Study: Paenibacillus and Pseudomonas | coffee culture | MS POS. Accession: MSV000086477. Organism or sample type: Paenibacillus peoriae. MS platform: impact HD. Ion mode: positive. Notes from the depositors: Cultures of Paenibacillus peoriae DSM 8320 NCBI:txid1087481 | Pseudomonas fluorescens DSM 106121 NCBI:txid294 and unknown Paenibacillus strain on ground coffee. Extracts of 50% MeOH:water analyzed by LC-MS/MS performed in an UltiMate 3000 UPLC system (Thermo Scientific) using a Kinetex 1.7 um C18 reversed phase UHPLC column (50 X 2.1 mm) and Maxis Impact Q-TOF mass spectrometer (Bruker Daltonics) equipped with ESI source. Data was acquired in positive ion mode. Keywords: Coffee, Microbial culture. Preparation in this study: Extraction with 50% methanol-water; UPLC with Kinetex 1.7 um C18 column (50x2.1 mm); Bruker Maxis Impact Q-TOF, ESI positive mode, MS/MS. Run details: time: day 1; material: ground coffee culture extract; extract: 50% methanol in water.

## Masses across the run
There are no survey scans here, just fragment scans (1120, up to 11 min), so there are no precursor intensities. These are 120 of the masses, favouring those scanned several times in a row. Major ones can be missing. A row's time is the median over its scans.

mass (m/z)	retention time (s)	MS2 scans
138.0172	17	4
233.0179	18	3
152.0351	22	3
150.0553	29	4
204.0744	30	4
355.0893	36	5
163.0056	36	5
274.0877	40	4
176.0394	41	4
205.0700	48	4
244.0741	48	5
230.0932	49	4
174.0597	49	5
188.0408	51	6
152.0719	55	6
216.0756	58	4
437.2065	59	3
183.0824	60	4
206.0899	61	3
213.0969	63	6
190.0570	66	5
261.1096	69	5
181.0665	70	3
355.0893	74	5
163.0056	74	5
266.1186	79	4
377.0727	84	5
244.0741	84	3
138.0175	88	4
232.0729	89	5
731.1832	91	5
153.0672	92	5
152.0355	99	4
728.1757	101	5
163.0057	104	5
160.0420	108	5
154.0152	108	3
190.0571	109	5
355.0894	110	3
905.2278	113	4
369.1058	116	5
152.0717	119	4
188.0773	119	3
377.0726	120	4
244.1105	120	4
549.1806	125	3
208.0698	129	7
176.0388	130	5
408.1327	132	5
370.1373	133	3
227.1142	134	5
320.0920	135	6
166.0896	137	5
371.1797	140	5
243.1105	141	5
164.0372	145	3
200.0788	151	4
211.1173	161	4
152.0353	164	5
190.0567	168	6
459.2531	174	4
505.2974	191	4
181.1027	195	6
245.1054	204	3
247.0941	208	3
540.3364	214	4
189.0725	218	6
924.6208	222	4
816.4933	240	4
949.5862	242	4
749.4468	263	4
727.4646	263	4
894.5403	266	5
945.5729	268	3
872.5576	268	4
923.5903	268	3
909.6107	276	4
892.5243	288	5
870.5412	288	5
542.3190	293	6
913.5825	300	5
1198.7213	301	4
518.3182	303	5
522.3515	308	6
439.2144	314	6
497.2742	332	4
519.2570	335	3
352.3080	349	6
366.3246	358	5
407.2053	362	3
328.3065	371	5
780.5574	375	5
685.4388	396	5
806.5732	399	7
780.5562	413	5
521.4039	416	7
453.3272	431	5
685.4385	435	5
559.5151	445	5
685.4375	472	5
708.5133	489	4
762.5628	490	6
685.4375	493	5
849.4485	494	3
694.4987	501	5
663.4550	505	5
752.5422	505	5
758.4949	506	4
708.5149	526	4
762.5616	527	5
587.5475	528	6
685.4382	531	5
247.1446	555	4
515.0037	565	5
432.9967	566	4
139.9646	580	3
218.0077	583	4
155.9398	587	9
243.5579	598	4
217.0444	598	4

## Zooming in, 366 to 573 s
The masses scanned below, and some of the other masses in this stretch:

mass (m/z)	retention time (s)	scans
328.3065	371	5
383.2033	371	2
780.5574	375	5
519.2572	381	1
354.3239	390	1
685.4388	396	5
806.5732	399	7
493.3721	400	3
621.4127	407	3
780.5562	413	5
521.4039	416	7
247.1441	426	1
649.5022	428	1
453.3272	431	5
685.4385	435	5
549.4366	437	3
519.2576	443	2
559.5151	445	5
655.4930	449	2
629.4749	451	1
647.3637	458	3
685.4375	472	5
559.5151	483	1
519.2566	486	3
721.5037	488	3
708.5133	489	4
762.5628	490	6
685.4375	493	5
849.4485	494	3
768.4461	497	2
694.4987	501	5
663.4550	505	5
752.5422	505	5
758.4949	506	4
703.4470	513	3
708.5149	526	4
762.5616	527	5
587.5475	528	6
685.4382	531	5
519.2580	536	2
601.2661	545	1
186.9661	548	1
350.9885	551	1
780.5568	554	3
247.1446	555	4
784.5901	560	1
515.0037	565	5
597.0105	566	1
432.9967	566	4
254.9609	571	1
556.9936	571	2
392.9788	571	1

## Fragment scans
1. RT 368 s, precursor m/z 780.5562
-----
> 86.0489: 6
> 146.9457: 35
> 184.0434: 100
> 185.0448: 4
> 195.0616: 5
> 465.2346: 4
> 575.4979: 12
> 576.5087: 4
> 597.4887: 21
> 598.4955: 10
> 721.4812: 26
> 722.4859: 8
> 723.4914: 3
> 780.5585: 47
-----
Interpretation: Tentatively the lipid PC 34:2 (C42H80NO8P, [M+Na]+).
Annotated peaks: 146.9457: CHNaO5P+; 195.0616: C8H12NaO4+; 721.4812: C39H71NaO8P+; 780.5585: precursor

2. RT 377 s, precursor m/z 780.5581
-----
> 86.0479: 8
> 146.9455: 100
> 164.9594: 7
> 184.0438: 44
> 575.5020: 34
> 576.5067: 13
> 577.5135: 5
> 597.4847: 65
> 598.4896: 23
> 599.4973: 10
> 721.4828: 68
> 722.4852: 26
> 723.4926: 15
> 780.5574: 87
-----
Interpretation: Tentative composition C42H80NNaO8P+. Likely class: Glycerophospholipids.
Annotated peaks: 146.9455: CHNaO5P+; 164.9594: C3H2O6P+; 721.4828: C39H71NaO8P+; 723.4926: C39H73NaO8P+; 780.5574: precursor

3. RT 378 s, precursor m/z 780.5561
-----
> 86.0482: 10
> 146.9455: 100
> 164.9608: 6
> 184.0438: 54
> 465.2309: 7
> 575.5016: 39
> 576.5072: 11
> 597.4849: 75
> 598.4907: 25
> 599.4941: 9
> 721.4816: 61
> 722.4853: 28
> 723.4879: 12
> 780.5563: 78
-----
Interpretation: Tentative composition C42H80NNaO8P+. Likely class: Glycerophospholipids.
Annotated peaks: 146.9455: CHNaO5P+; 721.4816: C39H71NaO8P+; 780.5563: precursor

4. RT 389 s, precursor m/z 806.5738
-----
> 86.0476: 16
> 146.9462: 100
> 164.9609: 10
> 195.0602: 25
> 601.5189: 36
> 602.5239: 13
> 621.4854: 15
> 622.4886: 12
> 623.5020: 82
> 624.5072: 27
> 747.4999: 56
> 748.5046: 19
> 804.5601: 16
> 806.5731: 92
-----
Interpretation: Tentative composition C46H81NO8P+.
Annotated peaks: 601.5189: C39H69O4+; 747.4999: C43H72O8P+; 806.5731: precursor

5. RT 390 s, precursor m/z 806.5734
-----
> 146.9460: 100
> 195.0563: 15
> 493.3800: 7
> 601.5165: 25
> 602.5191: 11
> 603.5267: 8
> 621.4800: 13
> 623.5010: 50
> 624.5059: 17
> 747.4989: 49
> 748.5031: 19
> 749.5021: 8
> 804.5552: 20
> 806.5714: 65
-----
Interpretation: Tentative composition C46H81NO8P+.
Annotated peaks: 493.3800: C30H54O3P+; 601.5165: C39H69O4+; 747.4989: C43H72O8P+; 806.5714: precursor

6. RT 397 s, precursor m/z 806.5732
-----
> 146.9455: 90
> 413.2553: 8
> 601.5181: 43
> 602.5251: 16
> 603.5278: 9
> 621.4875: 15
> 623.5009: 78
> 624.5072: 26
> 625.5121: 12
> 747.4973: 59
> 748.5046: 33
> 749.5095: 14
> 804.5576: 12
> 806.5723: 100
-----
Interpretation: Tentative composition C46H81NO8P+.
Annotated peaks: 601.5181: C39H69O4+; 602.5251: C35H73NO4P+; 747.4973: C43H72O8P+; 748.5046: C43H73O8P+•; 806.5723: precursor

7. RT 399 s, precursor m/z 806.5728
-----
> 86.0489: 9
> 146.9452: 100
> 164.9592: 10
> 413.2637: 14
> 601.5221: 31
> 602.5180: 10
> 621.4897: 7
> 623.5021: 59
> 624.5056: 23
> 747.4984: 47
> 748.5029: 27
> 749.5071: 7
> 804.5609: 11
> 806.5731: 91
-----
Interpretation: Tentative composition C46H81NO8P+.
Annotated peaks: 164.9592: C3H2O6P+; 413.2637: C19H42O7P+; 747.4984: C43H72O8P+; 748.5029: C43H73O8P+•; 806.5731: precursor

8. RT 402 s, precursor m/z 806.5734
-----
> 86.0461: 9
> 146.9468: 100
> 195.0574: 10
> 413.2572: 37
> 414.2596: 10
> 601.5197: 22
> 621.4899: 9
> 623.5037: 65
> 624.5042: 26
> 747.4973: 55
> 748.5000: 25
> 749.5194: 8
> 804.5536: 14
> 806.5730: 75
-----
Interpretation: Probably PC 38:6, C46H80NO8P, as [M+H]+.
Annotated peaks: 146.9468: C3O5P+; 413.2572: C25H35NO4+•; 601.5197: C39H69O4+; 621.4899: C41H65O4+; 747.4973: C43H72O8P+; 806.5730: precursor

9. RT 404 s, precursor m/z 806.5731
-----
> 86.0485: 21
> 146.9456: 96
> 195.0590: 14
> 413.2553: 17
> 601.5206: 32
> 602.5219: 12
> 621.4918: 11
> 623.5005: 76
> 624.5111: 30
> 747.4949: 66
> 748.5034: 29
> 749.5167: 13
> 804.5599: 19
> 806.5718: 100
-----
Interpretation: Tentative composition C46H81NO8P+.
Annotated peaks: 601.5206: C39H69O4+; 747.4949: C43H72O8P+; 748.5034: C43H73O8P+•; 749.5167: C43H74O8P+; 806.5718: precursor

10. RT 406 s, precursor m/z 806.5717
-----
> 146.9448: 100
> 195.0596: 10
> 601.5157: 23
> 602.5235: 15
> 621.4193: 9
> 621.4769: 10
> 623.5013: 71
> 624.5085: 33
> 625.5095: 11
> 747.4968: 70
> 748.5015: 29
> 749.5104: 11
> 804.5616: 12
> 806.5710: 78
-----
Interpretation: Tentative composition C46H81NO8P+.
Annotated peaks: 601.5157: C39H69O4+; 602.5235: C35H73NO4P+; 747.4968: C43H72O8P+; 749.5104: C43H74O8P+; 806.5710: precursor

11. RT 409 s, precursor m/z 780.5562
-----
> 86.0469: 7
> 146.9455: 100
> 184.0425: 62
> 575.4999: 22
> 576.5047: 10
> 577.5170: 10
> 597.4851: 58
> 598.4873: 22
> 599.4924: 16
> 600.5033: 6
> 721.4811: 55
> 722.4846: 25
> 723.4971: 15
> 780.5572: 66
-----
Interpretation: Tentative composition C42H80NNaO8P+. Likely class: Glycerophospholipids.
Annotated peaks: 146.9455: CHNaO5P+; 721.4811: C39H71NaO8P+; 780.5572: precursor

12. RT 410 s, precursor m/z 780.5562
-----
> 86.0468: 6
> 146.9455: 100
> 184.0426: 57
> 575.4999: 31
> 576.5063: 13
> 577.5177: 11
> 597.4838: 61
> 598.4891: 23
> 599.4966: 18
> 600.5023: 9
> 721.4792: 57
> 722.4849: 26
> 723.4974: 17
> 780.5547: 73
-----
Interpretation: Tentative composition C42H80NNaO8P+. Likely class: Glycerophospholipids.
Annotated peaks: 146.9455: CHNaO5P+; 721.4792: C39H71NaO8P+; 780.5547: precursor

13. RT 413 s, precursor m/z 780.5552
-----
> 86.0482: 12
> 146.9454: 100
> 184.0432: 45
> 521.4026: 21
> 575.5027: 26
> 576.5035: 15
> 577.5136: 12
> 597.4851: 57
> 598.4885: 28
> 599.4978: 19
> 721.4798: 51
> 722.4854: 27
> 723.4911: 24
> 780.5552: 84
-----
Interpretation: Tentative composition C42H80NNaO8P+. Likely class: Glycerophospholipids.
Annotated peaks: 146.9454: CHNaO5P+; 721.4798: C39H71NaO8P+; 722.4854: C39H72NaO8P+•; 723.4911: C39H73NaO8P+; 780.5552: precursor

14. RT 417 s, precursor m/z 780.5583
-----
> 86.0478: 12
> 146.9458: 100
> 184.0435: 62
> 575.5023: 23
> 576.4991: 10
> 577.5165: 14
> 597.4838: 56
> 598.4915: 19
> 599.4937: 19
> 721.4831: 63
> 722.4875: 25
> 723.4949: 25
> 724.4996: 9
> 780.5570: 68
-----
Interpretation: Tentative composition C42H80NNaO8P+. Likely class: Glycerophospholipids.
Annotated peaks: 146.9458: CHNaO5P+; 598.4915: C33H70NNaO4P+; 723.4949: C39H73NaO8P+; 780.5570: precursor

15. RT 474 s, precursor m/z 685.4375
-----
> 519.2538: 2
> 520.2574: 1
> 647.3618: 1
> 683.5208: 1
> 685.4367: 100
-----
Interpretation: Tentative composition C42H63NaO4P+. Another ion of the same compound would help confirm this.

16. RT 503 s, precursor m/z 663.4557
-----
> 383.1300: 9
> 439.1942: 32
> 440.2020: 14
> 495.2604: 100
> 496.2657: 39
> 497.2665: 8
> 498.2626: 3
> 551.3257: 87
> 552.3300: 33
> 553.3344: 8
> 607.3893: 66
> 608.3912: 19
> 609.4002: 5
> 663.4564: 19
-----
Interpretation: Tentative composition C42H64O4P+. Another ion of the same compound would help confirm this. Some main peaks are unassigned, so the spectrum may be mixed.

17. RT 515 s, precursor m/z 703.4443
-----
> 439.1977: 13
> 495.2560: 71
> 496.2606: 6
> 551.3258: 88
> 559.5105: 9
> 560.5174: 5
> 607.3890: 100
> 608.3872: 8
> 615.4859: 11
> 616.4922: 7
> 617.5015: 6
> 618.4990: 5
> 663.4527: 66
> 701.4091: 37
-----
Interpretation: Tentative composition C42H65NaO5P+.
Annotated peaks: 439.1977: C24H33NaO4P+

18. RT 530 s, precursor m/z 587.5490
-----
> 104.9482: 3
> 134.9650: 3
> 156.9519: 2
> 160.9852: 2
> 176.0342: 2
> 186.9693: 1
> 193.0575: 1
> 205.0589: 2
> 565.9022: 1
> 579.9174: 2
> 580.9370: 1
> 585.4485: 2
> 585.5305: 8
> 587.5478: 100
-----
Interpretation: Likely inorganic or metal-containing ion. This scan alone may not settle the call.

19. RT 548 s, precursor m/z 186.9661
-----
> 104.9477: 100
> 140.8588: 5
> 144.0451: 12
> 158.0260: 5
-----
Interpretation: Likely inorganic or metal-containing ion. This scan alone may not settle the call.

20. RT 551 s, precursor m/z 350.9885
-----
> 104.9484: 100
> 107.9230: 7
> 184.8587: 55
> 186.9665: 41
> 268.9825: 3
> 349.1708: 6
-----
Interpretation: Likely inorganic or metal-containing ion.

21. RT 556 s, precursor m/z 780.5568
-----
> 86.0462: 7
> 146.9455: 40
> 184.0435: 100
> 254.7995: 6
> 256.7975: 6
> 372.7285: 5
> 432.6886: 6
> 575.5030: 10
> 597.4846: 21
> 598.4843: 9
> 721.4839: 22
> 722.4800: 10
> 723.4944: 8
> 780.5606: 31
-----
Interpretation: Tentative composition C42H80NNaO8P+. Likely class: Glycerophospholipids.
Annotated peaks: 146.9455: CHNaO5P+; 723.4944: C39H73NaO8P+; 780.5606: precursor

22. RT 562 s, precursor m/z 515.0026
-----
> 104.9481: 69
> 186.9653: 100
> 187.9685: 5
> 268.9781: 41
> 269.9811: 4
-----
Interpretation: Likely inorganic or metal-containing ion.

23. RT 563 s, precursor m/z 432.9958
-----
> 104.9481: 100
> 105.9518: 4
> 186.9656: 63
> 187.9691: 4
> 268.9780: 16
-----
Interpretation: Likely inorganic or metal-containing ion.

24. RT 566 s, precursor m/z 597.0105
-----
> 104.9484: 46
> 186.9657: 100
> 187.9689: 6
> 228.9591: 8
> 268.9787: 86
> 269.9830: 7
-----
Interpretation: Likely inorganic or metal-containing ion.

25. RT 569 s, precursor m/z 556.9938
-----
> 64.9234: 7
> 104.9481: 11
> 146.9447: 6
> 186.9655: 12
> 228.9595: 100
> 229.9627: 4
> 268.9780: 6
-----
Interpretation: Likely inorganic or metal-containing ion.

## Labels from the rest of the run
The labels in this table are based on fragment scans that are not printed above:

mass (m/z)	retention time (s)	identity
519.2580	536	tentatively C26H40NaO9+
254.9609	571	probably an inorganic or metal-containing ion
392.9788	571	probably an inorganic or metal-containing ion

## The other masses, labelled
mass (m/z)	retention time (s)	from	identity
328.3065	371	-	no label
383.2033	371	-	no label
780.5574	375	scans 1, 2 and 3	tentatively PC 34:2, C42H80NO8P [M+Na]+
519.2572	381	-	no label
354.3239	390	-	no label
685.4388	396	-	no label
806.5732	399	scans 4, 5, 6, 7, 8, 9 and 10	likely PC 38:6, C46H80NO8P [M+H]+
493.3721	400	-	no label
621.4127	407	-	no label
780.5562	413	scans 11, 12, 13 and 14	tentatively C42H80NNaO8P+
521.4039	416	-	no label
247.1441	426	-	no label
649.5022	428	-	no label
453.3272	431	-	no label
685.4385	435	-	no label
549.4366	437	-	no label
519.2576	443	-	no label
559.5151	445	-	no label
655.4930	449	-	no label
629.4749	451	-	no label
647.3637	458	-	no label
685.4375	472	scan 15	tentatively C42H63NaO4P+
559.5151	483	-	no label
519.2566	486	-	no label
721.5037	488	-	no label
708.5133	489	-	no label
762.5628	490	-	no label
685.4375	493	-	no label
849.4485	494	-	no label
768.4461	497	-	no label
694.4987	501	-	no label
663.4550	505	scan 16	tentatively C42H64O4P+ (the spectrum may be mixed)
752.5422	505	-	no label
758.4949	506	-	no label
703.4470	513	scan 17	tentatively C42H65NaO5P+
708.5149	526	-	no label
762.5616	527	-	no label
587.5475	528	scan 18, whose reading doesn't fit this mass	no label
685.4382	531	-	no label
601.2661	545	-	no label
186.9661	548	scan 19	probably an inorganic or metal-containing ion
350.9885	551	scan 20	probably an inorganic or metal-containing ion
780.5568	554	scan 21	tentatively C42H80NNaO8P+
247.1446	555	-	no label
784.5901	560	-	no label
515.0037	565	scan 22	probably an inorganic or metal-containing ion
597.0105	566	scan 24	probably an inorganic or metal-containing ion
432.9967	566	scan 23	probably an inorganic or metal-containing ion
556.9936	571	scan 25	probably an inorganic or metal-containing ion